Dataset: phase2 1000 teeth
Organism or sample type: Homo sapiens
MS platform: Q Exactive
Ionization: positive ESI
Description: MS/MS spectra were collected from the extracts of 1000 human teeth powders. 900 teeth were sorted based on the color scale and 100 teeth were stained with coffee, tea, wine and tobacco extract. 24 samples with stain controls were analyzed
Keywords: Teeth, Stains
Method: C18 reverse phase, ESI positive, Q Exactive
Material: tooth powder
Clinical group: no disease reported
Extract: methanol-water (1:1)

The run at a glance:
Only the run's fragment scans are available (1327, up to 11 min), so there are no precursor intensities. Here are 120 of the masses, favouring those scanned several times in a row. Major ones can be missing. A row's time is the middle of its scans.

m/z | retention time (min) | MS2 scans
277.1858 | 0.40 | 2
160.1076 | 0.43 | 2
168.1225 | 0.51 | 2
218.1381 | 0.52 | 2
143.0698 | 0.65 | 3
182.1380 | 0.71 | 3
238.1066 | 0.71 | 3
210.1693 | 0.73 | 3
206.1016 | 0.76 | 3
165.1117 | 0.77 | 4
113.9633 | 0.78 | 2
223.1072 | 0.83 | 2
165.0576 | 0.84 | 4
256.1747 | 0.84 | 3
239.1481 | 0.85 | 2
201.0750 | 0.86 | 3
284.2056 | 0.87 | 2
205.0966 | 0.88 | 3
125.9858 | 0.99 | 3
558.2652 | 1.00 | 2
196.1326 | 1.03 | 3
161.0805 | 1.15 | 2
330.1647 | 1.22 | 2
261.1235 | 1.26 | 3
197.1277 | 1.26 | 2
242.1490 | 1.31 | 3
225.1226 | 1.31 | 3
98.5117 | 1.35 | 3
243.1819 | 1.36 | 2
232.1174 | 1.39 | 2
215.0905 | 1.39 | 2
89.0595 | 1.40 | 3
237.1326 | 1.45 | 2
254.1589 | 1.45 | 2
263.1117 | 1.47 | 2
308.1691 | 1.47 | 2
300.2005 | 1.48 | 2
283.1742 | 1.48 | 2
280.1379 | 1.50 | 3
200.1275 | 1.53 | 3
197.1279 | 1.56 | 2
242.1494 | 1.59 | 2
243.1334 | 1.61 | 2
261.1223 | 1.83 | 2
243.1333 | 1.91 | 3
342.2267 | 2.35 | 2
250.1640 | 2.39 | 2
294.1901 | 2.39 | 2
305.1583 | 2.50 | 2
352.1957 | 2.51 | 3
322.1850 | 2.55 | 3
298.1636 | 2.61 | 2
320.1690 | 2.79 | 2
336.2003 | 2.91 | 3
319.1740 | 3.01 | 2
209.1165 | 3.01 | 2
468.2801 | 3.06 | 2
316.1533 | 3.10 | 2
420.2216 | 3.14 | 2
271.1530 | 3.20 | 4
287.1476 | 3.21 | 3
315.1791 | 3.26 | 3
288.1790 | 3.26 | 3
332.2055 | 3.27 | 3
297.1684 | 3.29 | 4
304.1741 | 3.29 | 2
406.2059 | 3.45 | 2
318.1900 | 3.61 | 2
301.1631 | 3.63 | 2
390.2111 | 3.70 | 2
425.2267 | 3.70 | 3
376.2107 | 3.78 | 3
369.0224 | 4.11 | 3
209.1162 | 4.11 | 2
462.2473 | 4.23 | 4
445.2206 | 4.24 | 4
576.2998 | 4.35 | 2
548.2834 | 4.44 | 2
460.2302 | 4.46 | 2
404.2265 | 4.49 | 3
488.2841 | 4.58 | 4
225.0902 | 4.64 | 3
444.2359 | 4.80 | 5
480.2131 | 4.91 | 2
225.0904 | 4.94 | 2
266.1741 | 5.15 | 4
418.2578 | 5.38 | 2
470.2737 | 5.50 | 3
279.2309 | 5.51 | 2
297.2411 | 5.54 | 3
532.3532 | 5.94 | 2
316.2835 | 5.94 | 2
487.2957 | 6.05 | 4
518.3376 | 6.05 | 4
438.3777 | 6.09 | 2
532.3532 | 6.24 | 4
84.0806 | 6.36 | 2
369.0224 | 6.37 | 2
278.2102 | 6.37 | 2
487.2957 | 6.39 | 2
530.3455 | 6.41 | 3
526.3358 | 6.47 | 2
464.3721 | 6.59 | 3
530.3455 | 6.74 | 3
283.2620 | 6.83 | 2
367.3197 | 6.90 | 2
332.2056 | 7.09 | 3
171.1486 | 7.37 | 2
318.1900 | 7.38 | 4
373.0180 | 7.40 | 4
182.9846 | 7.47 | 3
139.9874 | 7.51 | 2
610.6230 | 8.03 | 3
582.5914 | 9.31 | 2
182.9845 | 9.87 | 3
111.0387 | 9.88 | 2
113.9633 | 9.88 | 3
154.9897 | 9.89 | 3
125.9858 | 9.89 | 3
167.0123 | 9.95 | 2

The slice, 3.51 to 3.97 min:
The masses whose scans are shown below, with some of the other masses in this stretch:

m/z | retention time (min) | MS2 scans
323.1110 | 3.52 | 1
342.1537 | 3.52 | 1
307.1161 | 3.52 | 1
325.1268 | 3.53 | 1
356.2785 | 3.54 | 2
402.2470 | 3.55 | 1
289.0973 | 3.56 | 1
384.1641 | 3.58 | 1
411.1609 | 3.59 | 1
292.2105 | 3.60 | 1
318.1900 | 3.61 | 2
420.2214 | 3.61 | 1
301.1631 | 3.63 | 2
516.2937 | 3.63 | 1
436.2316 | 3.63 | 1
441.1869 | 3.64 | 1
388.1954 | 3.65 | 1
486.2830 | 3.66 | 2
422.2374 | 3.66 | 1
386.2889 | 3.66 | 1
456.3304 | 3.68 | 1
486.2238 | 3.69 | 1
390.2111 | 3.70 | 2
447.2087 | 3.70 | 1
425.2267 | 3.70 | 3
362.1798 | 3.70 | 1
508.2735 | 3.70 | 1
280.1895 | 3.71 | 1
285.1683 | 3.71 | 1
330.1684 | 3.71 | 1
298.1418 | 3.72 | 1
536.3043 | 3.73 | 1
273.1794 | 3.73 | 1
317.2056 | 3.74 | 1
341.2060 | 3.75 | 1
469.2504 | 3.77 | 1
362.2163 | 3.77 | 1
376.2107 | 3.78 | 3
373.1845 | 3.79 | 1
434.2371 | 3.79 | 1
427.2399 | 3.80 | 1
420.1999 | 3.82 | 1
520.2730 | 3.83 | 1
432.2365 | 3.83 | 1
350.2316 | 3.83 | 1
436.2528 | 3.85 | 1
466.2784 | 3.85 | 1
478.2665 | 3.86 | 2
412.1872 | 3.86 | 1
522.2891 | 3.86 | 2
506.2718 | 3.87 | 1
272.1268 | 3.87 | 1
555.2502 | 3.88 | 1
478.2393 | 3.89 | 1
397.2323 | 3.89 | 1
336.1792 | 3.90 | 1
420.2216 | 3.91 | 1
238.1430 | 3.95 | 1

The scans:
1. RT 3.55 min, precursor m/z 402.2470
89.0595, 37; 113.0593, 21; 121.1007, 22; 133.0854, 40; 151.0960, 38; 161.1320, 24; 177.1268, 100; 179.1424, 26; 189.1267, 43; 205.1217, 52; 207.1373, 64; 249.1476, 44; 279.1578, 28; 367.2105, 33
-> Best ion formula, uncertain: C20H36NO7+.
Peaks:
367.2105: C20H31O6+ (H2O + NH3 lost)
207.1373: C13H19O2+
205.1217: C13H17O2+
189.1267: C13H17O+
179.1424: C12H19O+
177.1268: C12H17O+
161.1320: C12H17+
151.0960: C6H15O4+
133.0854: C6H13O3+
121.1007: C9H13+
113.0593: C6H9O2+
89.0595: C4H9O2+

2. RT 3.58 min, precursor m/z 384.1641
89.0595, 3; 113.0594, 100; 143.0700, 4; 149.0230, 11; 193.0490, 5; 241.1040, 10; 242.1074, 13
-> Fragments with one fitting formula: 113.0594 C6H9O2+. Candidate ion formulas, none certain: C18H26NO8+ 0.50. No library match.

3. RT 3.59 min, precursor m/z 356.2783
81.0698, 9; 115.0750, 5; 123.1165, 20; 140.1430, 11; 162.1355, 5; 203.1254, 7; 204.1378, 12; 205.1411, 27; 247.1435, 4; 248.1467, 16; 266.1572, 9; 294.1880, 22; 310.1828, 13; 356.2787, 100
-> Best ion formula, uncertain: C20H38NO4+.

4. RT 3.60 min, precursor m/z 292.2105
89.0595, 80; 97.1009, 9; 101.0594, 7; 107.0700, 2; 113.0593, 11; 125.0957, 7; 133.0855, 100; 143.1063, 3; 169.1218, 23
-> Best ion formula, uncertain: C14H30NO5+.
Peaks:
133.0855: C6H13O3+
125.0957: C8H13O+
113.0593: C6H9O2+
101.0594: C5H9O2+
97.1009: C7H13+
89.0595: C4H9O2+

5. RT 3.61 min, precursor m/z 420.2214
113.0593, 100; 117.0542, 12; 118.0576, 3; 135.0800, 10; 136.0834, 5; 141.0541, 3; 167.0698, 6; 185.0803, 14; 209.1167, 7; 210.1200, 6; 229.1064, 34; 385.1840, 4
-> Ion C19H34NO9+, likely [M+NH4]+ of C19H30O9; structure open.
Peaks:
229.1064: C11H17O5+
209.1167: C12H17O3+
185.0803: C9H13O4+
167.0698: C9H11O3+
135.0800: C9H11O+
117.0542: C5H9O3+
113.0593: C6H9O2+

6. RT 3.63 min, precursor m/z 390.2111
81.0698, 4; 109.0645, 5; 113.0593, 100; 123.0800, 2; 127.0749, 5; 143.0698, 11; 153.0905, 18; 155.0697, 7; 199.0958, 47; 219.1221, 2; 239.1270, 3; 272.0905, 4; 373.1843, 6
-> Ion C18H32NO8+, likely [M+NH4]+ of C18H28O8; structure open. Class: Carboxylic acids and derivatives.
Possible structures for C18H28O8 [M+NH4]+ (probability):
C=C(C)C(=O)OCCOCCOCCOC(=O)C1CCCCC1C(=O)O (in silico) 0.08
C=C(C)C(=O)OCCOCCOCCOC(=O)C1CCC(C(=O)O)CC1 (in silico) 0.08
other 0.84
Peaks:
373.1843: C18H29O8+ (NH3 lost)
199.0958: C10H15O4+
155.0697: C8H11O3+
153.0905: C9H13O2+
143.0698: C7H11O3+
127.0749: C7H11O2+
113.0593: C6H9O2+
109.0645: C7H9O+
81.0698: C6H9+

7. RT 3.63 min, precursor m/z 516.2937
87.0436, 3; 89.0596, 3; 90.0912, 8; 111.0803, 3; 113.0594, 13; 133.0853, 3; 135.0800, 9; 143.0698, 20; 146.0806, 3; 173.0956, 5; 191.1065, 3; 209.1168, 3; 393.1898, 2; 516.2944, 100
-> Best ion formula, uncertain: C29H42NO7+.
Peaks:
516.2944: precursor
393.1898: C21H29O7+
209.1168: C12H17O3+
191.1065: C12H15O2+
173.0956: C12H13O+
146.0806: C6H12NO3+
143.0698: C7H11O3+
135.0800: C9H11O+
113.0594: C6H9O2+
111.0803: C7H11O+
90.0912: C4H12NO+
87.0436: C4H7O2+

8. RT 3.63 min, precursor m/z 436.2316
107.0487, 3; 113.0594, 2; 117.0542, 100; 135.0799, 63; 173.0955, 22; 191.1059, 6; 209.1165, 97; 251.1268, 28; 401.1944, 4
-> Ion C23H34NO7+, likely [M+NH4]+ of C23H30O7; structure open.
Possible structures for C23H30O7 [M+NH4]+ (probability):
CC(=O)OCC(O)COc1ccc(C(C)(C)c2ccc(OCC(O)CO)cc2)cc1 (in silico) 0.20
CC(=O)OC(CO)COc1ccc(C(C)(C)c2ccc(OCC(O)CO)cc2)cc1 (in silico) 0.04
other 0.76
Peaks:
251.1268: C14H19O4+
209.1165: C12H17O3+
191.1059: C12H15O2+
173.0955: C12H13O+
135.0799: C9H11O+
117.0542: C5H9O3+

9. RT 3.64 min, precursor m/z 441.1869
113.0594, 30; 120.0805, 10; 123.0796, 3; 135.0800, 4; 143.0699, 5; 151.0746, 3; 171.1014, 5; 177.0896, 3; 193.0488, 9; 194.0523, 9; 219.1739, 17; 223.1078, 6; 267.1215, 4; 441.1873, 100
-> Appears at about the same time as scan 8, and the two masses fit one molecule, C23H30O7, as [M+NH4]+ there and [M+Na]+ here. From this scan alone: Fragments with one fitting formula: 171.1014 C9H15O3+, 143.0699 C7H11O3+, 135.0800 C9H11O+, 120.0805 C8H10N+, 113.0594 C6H9O2+. Possible markers: 120.0805 (phenylalanine immonium). Formula: undetermined. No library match.

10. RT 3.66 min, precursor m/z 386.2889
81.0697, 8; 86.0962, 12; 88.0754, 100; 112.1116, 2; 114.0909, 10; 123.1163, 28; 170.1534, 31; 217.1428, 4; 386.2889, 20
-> [M+H]+ of C21H39NO5; a weak lead is COC(=O)CCCCCCCCC(=O)OC1CC(C)(C)N(OC)C(C)(C)C1 or something close to it.
Peaks:
386.2889: precursor
170.1534: C10H20NO+
123.1163: C9H15+
114.0909: C6H12NO+
88.0754: C4H10NO+
86.0962: C5H12N+
81.0697: C6H9+

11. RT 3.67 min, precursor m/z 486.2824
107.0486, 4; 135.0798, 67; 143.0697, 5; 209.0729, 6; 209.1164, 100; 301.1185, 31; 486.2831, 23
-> Best ion formula, uncertain: C28H40NO6+.
Peaks:
486.2831: precursor
209.1164: C12H17O3+
143.0697: C7H11O3+
135.0798: C9H11O+
107.0486: C7H7O+

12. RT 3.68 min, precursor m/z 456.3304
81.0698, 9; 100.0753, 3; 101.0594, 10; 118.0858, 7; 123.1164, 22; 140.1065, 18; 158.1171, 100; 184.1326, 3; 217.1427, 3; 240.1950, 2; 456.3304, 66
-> Best ion formula, uncertain: C25H46NO6+.
Peaks:
456.3304: precursor
158.1171: C8H16NO2+
140.1065: C8H14NO+
123.1164: C9H15+
118.0858: C5H12NO2+
101.0594: C5H9O2+
81.0698: C6H9+

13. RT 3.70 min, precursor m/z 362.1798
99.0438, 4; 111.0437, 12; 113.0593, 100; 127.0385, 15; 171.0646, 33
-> Ion C16H28NO8+, likely [M+NH4]+ of C16H24O8; structure open. Class: Carboxylic acids and derivatives.
Peaks:
171.0646: C8H11O4+
127.0385: C6H7O3+
113.0593: C6H9O2+
111.0437: C6H7O2+

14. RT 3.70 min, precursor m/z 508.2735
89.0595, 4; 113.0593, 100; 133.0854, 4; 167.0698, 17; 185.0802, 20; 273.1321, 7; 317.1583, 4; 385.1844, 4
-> Ion C23H42NO11+, likely [M+NH4]+ of C23H38O11; structure open.
Peaks:
317.1583: C15H25O7+
273.1321: C13H21O6+
185.0802: C9H13O4+
167.0698: C9H11O3+
113.0593: C6H9O2+

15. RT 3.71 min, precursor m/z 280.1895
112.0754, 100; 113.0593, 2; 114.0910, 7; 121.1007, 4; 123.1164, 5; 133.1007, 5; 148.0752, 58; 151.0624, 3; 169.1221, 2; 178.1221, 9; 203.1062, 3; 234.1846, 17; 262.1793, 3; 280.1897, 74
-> Ion formula C16H26NO3+; adduct and structure open.
Peaks:
280.1897: precursor
234.1846: C15H24NO+ (CH2O2 lost)
178.1221: C11H16NO+
148.0752: C9H10NO+
133.1007: C10H13+
123.1164: C9H15+
121.1007: C9H13+
114.0910: C6H12NO+
112.0754: C6H10NO+

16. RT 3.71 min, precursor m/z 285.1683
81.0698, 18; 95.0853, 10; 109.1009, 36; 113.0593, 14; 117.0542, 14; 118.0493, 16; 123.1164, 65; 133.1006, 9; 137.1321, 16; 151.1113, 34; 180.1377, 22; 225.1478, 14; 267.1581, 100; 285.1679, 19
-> Ion formula C15H25O5+; adduct and structure open.
Peaks:
285.1679: precursor
267.1581: C15H23O4+ (H2O lost)
225.1478: C13H21O3+ (C2H4O2 lost)
151.1113: C10H15O+
137.1321: C10H17+
133.1006: C10H13+
123.1164: C9H15+
117.0542: C5H9O3+
113.0593: C6H9O2+
109.1009: C8H13+
95.0853: C7H11+
81.0698: C6H9+

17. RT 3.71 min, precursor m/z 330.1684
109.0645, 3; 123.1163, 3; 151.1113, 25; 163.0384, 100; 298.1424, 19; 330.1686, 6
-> Ion formula C19H24NO4+; adduct and structure open.
Peaks:
330.1686: precursor
298.1424: C18H20NO3+ (CH4O lost)
163.0384: C9H7O3+
151.1113: C10H15O+

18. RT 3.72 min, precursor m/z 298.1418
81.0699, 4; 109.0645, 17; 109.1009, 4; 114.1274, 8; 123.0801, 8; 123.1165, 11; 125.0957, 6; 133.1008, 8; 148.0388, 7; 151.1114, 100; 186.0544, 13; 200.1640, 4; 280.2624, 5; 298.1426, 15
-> Ion formula C18H20NO3+; adduct and structure open.
Peaks:
298.1426: precursor
186.0544: C11H8NO2+
151.1114: C10H15O+
148.0388: C8H6NO2+
133.1008: C10H13+
125.0957: C8H13O+
123.1165: C9H15+
123.0801: C8H11O+
109.0645: C7H9O+

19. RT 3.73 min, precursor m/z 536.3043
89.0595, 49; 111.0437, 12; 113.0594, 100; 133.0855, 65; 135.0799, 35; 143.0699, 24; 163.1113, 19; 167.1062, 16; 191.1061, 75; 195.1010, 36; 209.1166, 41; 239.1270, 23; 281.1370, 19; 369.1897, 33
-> Ion C25H46NO11+; neutral C25H42O11, RDBE 5; structure open.
Peaks:
281.1370: C15H21O5+
239.1270: C13H19O4+
209.1166: C12H17O3+
195.1010: C11H15O3+
191.1061: C12H15O2+
167.1062: C10H15O2+
163.1113: C11H15O+
143.0699: C7H11O3+
135.0799: C9H11O+
133.0855: C6H13O3+
113.0594: C6H9O2+
111.0437: C6H7O2+
89.0595: C4H9O2+

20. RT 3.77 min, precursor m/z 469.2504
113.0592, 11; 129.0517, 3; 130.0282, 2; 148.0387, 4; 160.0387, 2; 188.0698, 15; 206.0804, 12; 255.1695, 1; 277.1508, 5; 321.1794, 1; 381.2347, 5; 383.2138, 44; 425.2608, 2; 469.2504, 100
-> Ion C21H38N2NaO8+, likely [M+Na]+ of C21H38N2O8; structure open.
Peaks:
469.2504: precursor
425.2608: C20H38N2NaO6+ (CO2 lost)
383.2138: C17H32N2NaO6+ (C4H6O2 lost)
381.2347: C18H34N2NaO5+ (C3H4O3 lost)
277.1508: C13H22N2NaO3+
206.0804: C11H12NO3+
188.0698: C11H10NO2+
148.0387: C8H6NO2+
129.0517: C4H10NaO3+
113.0592: C6H9O2+

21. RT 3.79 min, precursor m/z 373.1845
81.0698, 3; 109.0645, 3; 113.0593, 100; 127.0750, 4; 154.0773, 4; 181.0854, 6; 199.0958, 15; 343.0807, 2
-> Ion C18H29O8+, likely [M+H]+ of C18H28O8; structure open.
Peaks:
199.0958: C10H15O4+
181.0854: C10H13O3+
113.0593: C6H9O2+

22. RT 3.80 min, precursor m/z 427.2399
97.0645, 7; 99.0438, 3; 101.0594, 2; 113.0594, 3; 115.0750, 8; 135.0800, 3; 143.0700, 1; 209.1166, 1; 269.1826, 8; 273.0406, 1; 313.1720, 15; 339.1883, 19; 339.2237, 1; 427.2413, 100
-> Fragments with one fitting formula: 143.0700 C7H11O3+, 135.0800 C9H11O+, 115.0750 C6H11O2+, 113.0594 C6H9O2+, 101.0594 C5H9O2+, 99.0438 C5H7O2+, 97.0645 C6H9O+. Formula: undetermined. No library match.

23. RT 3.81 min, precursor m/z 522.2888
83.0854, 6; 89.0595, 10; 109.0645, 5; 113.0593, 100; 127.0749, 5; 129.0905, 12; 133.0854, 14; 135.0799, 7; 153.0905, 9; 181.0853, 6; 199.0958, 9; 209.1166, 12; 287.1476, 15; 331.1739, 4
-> Ion C24H44NO11+, likely [M+NH4]+ of C24H40O11; structure open.
Peaks:
331.1739: C16H27O7+
287.1476: C14H23O6+
209.1166: C12H17O3+
199.0958: C10H15O4+
181.0853: C10H13O3+
153.0905: C9H13O2+
135.0799: C9H11O+
133.0854: C6H13O3+
129.0905: C7H13O2+
127.0749: C7H11O2+
113.0593: C6H9O2+
109.0645: C7H9O+
89.0595: C4H9O2+
83.0854: C6H11+

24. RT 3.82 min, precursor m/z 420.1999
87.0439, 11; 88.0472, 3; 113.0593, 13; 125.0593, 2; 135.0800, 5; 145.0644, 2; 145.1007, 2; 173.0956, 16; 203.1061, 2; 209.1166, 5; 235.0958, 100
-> Ion C22H30NO7+, likely [M+NH4]+ of C22H26O7; structure open.
Possible structures for C22H26O7 [M+NH4]+ (probability):
CC(C)(c1ccc(OCC(O)CO)cc1)c1ccc(OCC2COC(=O)O2)cc1 (in silico) 0.21
other 0.79
Peaks:
235.0958: C13H15O4+
209.1166: C12H17O3+
173.0956: C12H13O+
135.0800: C9H11O+
113.0593: C6H9O2+
87.0439: C4H7O2+

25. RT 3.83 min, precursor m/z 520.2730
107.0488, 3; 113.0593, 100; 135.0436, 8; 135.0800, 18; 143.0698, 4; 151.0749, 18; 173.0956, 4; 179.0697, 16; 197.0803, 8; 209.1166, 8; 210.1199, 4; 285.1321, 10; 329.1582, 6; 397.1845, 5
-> Fragments with one fitting formula: 135.0800 C9H11O+, 113.0593 C6H9O2+. Formula: undetermined. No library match.

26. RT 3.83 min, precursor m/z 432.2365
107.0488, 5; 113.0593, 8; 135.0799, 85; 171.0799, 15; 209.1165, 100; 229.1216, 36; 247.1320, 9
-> Ion C24H34NO6+, likely [M+NH4]+ of C24H30O6; structure open. Class: Benzene and substituted derivatives.
Peaks:
247.1320: C15H19O3+
229.1216: C15H17O2+
209.1165: C12H17O3+
171.0799: C12H11O+
135.0799: C9H11O+
113.0593: C6H9O2+
107.0488: C7H7O+

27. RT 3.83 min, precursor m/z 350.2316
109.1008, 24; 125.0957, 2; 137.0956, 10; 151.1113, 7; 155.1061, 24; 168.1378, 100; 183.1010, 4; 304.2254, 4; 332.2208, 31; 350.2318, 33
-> Ion C20H32NO4+, likely [M+H]+ of C20H31NO4; structure open.
Peaks:
350.2318: precursor
332.2208: C20H30NO3+ (H2O lost)
304.2254: C19H30NO2+ (CH2O2 lost)
183.1010: C10H15O3+
168.1378: C10H18NO+
155.1061: C9H15O2+
151.1113: C10H15O+
137.0956: C9H13O+
109.1008: C8H13+

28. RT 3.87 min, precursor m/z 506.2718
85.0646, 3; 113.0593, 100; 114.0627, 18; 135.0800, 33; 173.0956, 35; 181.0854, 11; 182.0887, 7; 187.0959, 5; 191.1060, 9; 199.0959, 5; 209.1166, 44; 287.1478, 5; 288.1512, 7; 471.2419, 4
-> Ion C27H40NO8+, likely [M+NH4]+ of C27H36O8; structure open. Class: Benzene and substituted derivatives.
Peaks:
287.1478: C14H23O6+
209.1166: C12H17O3+
199.0959: C10H15O4+
191.1060: C12H15O2+
187.0959: C9H15O4+
181.0854: C10H13O3+
173.0956: C12H13O+
135.0800: C9H11O+
113.0593: C6H9O2+

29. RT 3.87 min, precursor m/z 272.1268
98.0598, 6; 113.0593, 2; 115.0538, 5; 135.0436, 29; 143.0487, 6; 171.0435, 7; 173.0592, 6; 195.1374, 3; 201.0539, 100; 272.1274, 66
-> Tentative: Piperyline (C16H17NO3, [M+H]+), O=C(C=CC=Cc1ccc2c(c1)OCO2)N1CCCC1, or a close isomer.
Peaks:
272.1274: precursor
201.0539: C12H9O3+ (C4H9N lost)
173.0592: C11H9O2+ (C5H9NO lost)
171.0435: C11H7O2+
143.0487: C10H7O+
135.0436: C8H7O2+
115.0538: C9H7+
98.0598: C5H8NO+

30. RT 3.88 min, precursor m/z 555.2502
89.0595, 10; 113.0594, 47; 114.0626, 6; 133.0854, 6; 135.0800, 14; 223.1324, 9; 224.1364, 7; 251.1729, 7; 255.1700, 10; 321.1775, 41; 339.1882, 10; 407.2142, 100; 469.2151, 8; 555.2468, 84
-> Fragments with one fitting formula: 135.0800 C9H11O+, 133.0854 C6H13O3+, 113.0594 C6H9O2+, 89.0595 C4H9O2+. Candidate ion formulas, none certain: C21H39N4O13+ 0.10. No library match.

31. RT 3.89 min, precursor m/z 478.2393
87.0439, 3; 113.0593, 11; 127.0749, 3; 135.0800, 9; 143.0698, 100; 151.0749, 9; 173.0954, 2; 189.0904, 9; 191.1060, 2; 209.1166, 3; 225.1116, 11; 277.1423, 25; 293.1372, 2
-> Ion C25H36NO8+, likely [M+NH4]+ of C25H32O8; structure open.
Possible structures for C25H32O8 [M+NH4]+ (probability):
C=C(C)C(=O)OCC(O)COc1ccc(C(C)(C)c2ccc(OCC(O)COO)cc2)cc1 (in silico) 0.15
other 0.85
Peaks:
277.1423: C16H21O4+
225.1116: C12H17O4+
189.0904: C12H13O2+
151.0749: C9H11O2+
143.0698: C7H11O3+
135.0800: C9H11O+
113.0593: C6H9O2+

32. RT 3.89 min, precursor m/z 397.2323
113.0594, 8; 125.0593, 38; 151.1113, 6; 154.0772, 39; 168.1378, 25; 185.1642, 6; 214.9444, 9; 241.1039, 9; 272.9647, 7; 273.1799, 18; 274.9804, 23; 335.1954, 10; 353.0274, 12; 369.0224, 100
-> Fragments with one fitting formula: 168.1378 C10H18NO+, 151.1113 C10H15O+, 125.0593 C7H9O2+, 113.0594 C6H9O2+. Formula: undetermined. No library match.

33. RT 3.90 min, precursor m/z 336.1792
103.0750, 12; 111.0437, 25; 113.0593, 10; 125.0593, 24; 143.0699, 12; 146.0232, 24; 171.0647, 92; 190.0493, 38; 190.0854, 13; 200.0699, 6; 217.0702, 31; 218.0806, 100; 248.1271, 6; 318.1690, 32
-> Best ion formula, uncertain: C18H26NO5+.
Peaks:
318.1690: C18H24NO4+ (H2O lost)
248.1271: C14H18NO3+ (C4H8O2 lost)
218.0806: C12H12NO3+
190.0854: C11H12NO2+
190.0493: C10H8NO3+
171.0647: C8H11O4+
143.0699: C7H11O3+
125.0593: C7H9O2+
113.0593: C6H9O2+
111.0437: C6H7O2+
103.0750: C5H11O2+

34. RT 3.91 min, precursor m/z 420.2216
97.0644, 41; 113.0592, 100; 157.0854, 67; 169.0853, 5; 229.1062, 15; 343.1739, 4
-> Formula C19H30O9 ([M+NH4]+), rings plus double bonds: 5. No structure assigned.
Peaks:
229.1062: C11H17O5+
169.0853: C9H13O3+
157.0854: C8H13O3+
113.0592: C6H9O2+
97.0644: C6H9O+

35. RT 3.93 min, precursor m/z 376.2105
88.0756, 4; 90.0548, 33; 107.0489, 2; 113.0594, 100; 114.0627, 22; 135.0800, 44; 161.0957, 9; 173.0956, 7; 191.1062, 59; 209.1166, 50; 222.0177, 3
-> Ion formula C21H30NO5+; adduct and structure open. Class: Benzene and substituted derivatives.
Peaks:
209.1166: C12H17O3+
191.1062: C12H15O2+
173.0956: C12H13O+
161.0957: C11H13O+
135.0800: C9H11O+
113.0594: C6H9O2+

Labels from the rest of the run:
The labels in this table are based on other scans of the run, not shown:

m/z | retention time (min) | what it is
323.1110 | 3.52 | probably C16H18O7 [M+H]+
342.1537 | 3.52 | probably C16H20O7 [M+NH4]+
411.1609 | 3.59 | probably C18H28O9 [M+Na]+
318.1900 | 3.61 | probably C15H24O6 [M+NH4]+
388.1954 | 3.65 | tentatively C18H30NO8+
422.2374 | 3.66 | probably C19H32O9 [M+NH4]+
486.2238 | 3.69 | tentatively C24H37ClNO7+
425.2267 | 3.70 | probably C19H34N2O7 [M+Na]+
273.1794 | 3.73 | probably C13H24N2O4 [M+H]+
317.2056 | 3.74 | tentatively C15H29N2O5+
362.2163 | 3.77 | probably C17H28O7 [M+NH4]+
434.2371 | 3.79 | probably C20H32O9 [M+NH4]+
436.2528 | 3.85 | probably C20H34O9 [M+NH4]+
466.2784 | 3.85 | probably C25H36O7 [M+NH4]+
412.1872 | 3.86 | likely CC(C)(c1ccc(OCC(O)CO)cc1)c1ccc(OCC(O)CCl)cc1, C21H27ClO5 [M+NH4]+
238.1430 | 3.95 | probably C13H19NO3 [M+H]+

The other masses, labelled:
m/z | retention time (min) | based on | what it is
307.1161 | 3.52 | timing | probably [M+H-H2O]+ of the molecule that gives 342.1537 (C16H20O7)
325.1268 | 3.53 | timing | probably [M+H]+ of the molecule that gives 342.1537 (C16H20O7)
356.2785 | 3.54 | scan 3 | tentatively C20H38NO4+
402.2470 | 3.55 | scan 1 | tentatively C20H36NO7+
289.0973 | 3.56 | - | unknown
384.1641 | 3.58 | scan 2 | unknown
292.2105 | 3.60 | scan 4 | tentatively C14H30NO5+
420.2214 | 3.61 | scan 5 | probably C19H30O9 [M+NH4]+
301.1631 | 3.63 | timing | probably [M+H]+ of the molecule that gives 318.1900 (C15H24O6)
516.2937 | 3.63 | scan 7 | tentatively C29H42NO7+
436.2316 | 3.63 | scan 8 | probably C23H30O7 [M+NH4]+
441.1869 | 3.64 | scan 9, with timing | probably [M+Na]+ of the molecule that gives 436.2316 (C23H30O7)
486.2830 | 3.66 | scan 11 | tentatively C28H40NO6+
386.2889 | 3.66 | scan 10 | tentatively COC(=O)CCCCCCCCC(=O)OC1CC(C)(C)N(OC)C(C)(C)C1 or an isomer, C21H39NO5 [M+H]+, usually a lab contaminant
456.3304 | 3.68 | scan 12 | tentatively C25H46NO6+
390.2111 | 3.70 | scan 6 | probably C18H28O8 [M+NH4]+
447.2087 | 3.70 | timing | probably [M+2Na-H]+ of the molecule that gives 425.2267 (C19H34N2O7)
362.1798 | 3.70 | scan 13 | probably C16H24O8 [M+NH4]+
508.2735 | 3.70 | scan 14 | probably C23H38O11 [M+NH4]+
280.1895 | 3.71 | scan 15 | C16H26NO3+
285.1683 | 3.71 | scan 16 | C15H25O5+
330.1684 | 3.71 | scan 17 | C19H24NO4+
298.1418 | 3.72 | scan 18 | C18H20NO3+
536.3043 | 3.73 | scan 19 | C25H46NO11+
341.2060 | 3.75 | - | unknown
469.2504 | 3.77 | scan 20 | probably C21H38N2O8 [M+Na]+
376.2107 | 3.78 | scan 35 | C21H30NO5+
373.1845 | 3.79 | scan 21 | probably C18H28O8 [M+H]+
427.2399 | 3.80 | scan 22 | unknown
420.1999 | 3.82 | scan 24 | probably C22H26O7 [M+NH4]+
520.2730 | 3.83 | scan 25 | unknown
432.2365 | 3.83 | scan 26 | probably C24H30O6 [M+NH4]+
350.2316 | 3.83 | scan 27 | probably C20H31NO4 [M+H]+
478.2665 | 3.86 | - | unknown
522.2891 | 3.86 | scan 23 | probably C24H40O11 [M+NH4]+
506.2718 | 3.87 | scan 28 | probably C27H36O8 [M+NH4]+
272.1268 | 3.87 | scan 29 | tentatively Piperyline or an isomer, C16H17NO3 [M+H]+
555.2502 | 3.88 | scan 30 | unknown
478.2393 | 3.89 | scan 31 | probably C25H32O8 [M+NH4]+
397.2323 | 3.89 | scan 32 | unknown
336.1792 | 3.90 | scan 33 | tentatively C18H26NO5+
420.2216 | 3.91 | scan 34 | probably C19H30O9 [M+NH4]+

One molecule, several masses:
- At 3.52 min, 3 masses probably come from one molecule, C16H20O7: 342.1537 [M+NH4]+, 325.1268 [M+H]+ and 307.1161 [M+H-H2O]+.
- At 3.61 min, 2 masses probably come from one molecule, C15H24O6: 318.1900 [M+NH4]+ and 301.1631 [M+H]+.
- At 3.63 min, 2 masses probably come from one molecule, C23H30O7: 436.2316 [M+NH4]+ and 441.1869 [M+Na]+.
- At 3.70 min, 2 masses probably come from one molecule, C19H34N2O7: 425.2267 [M+Na]+ and 447.2087 [M+2Na-H]+.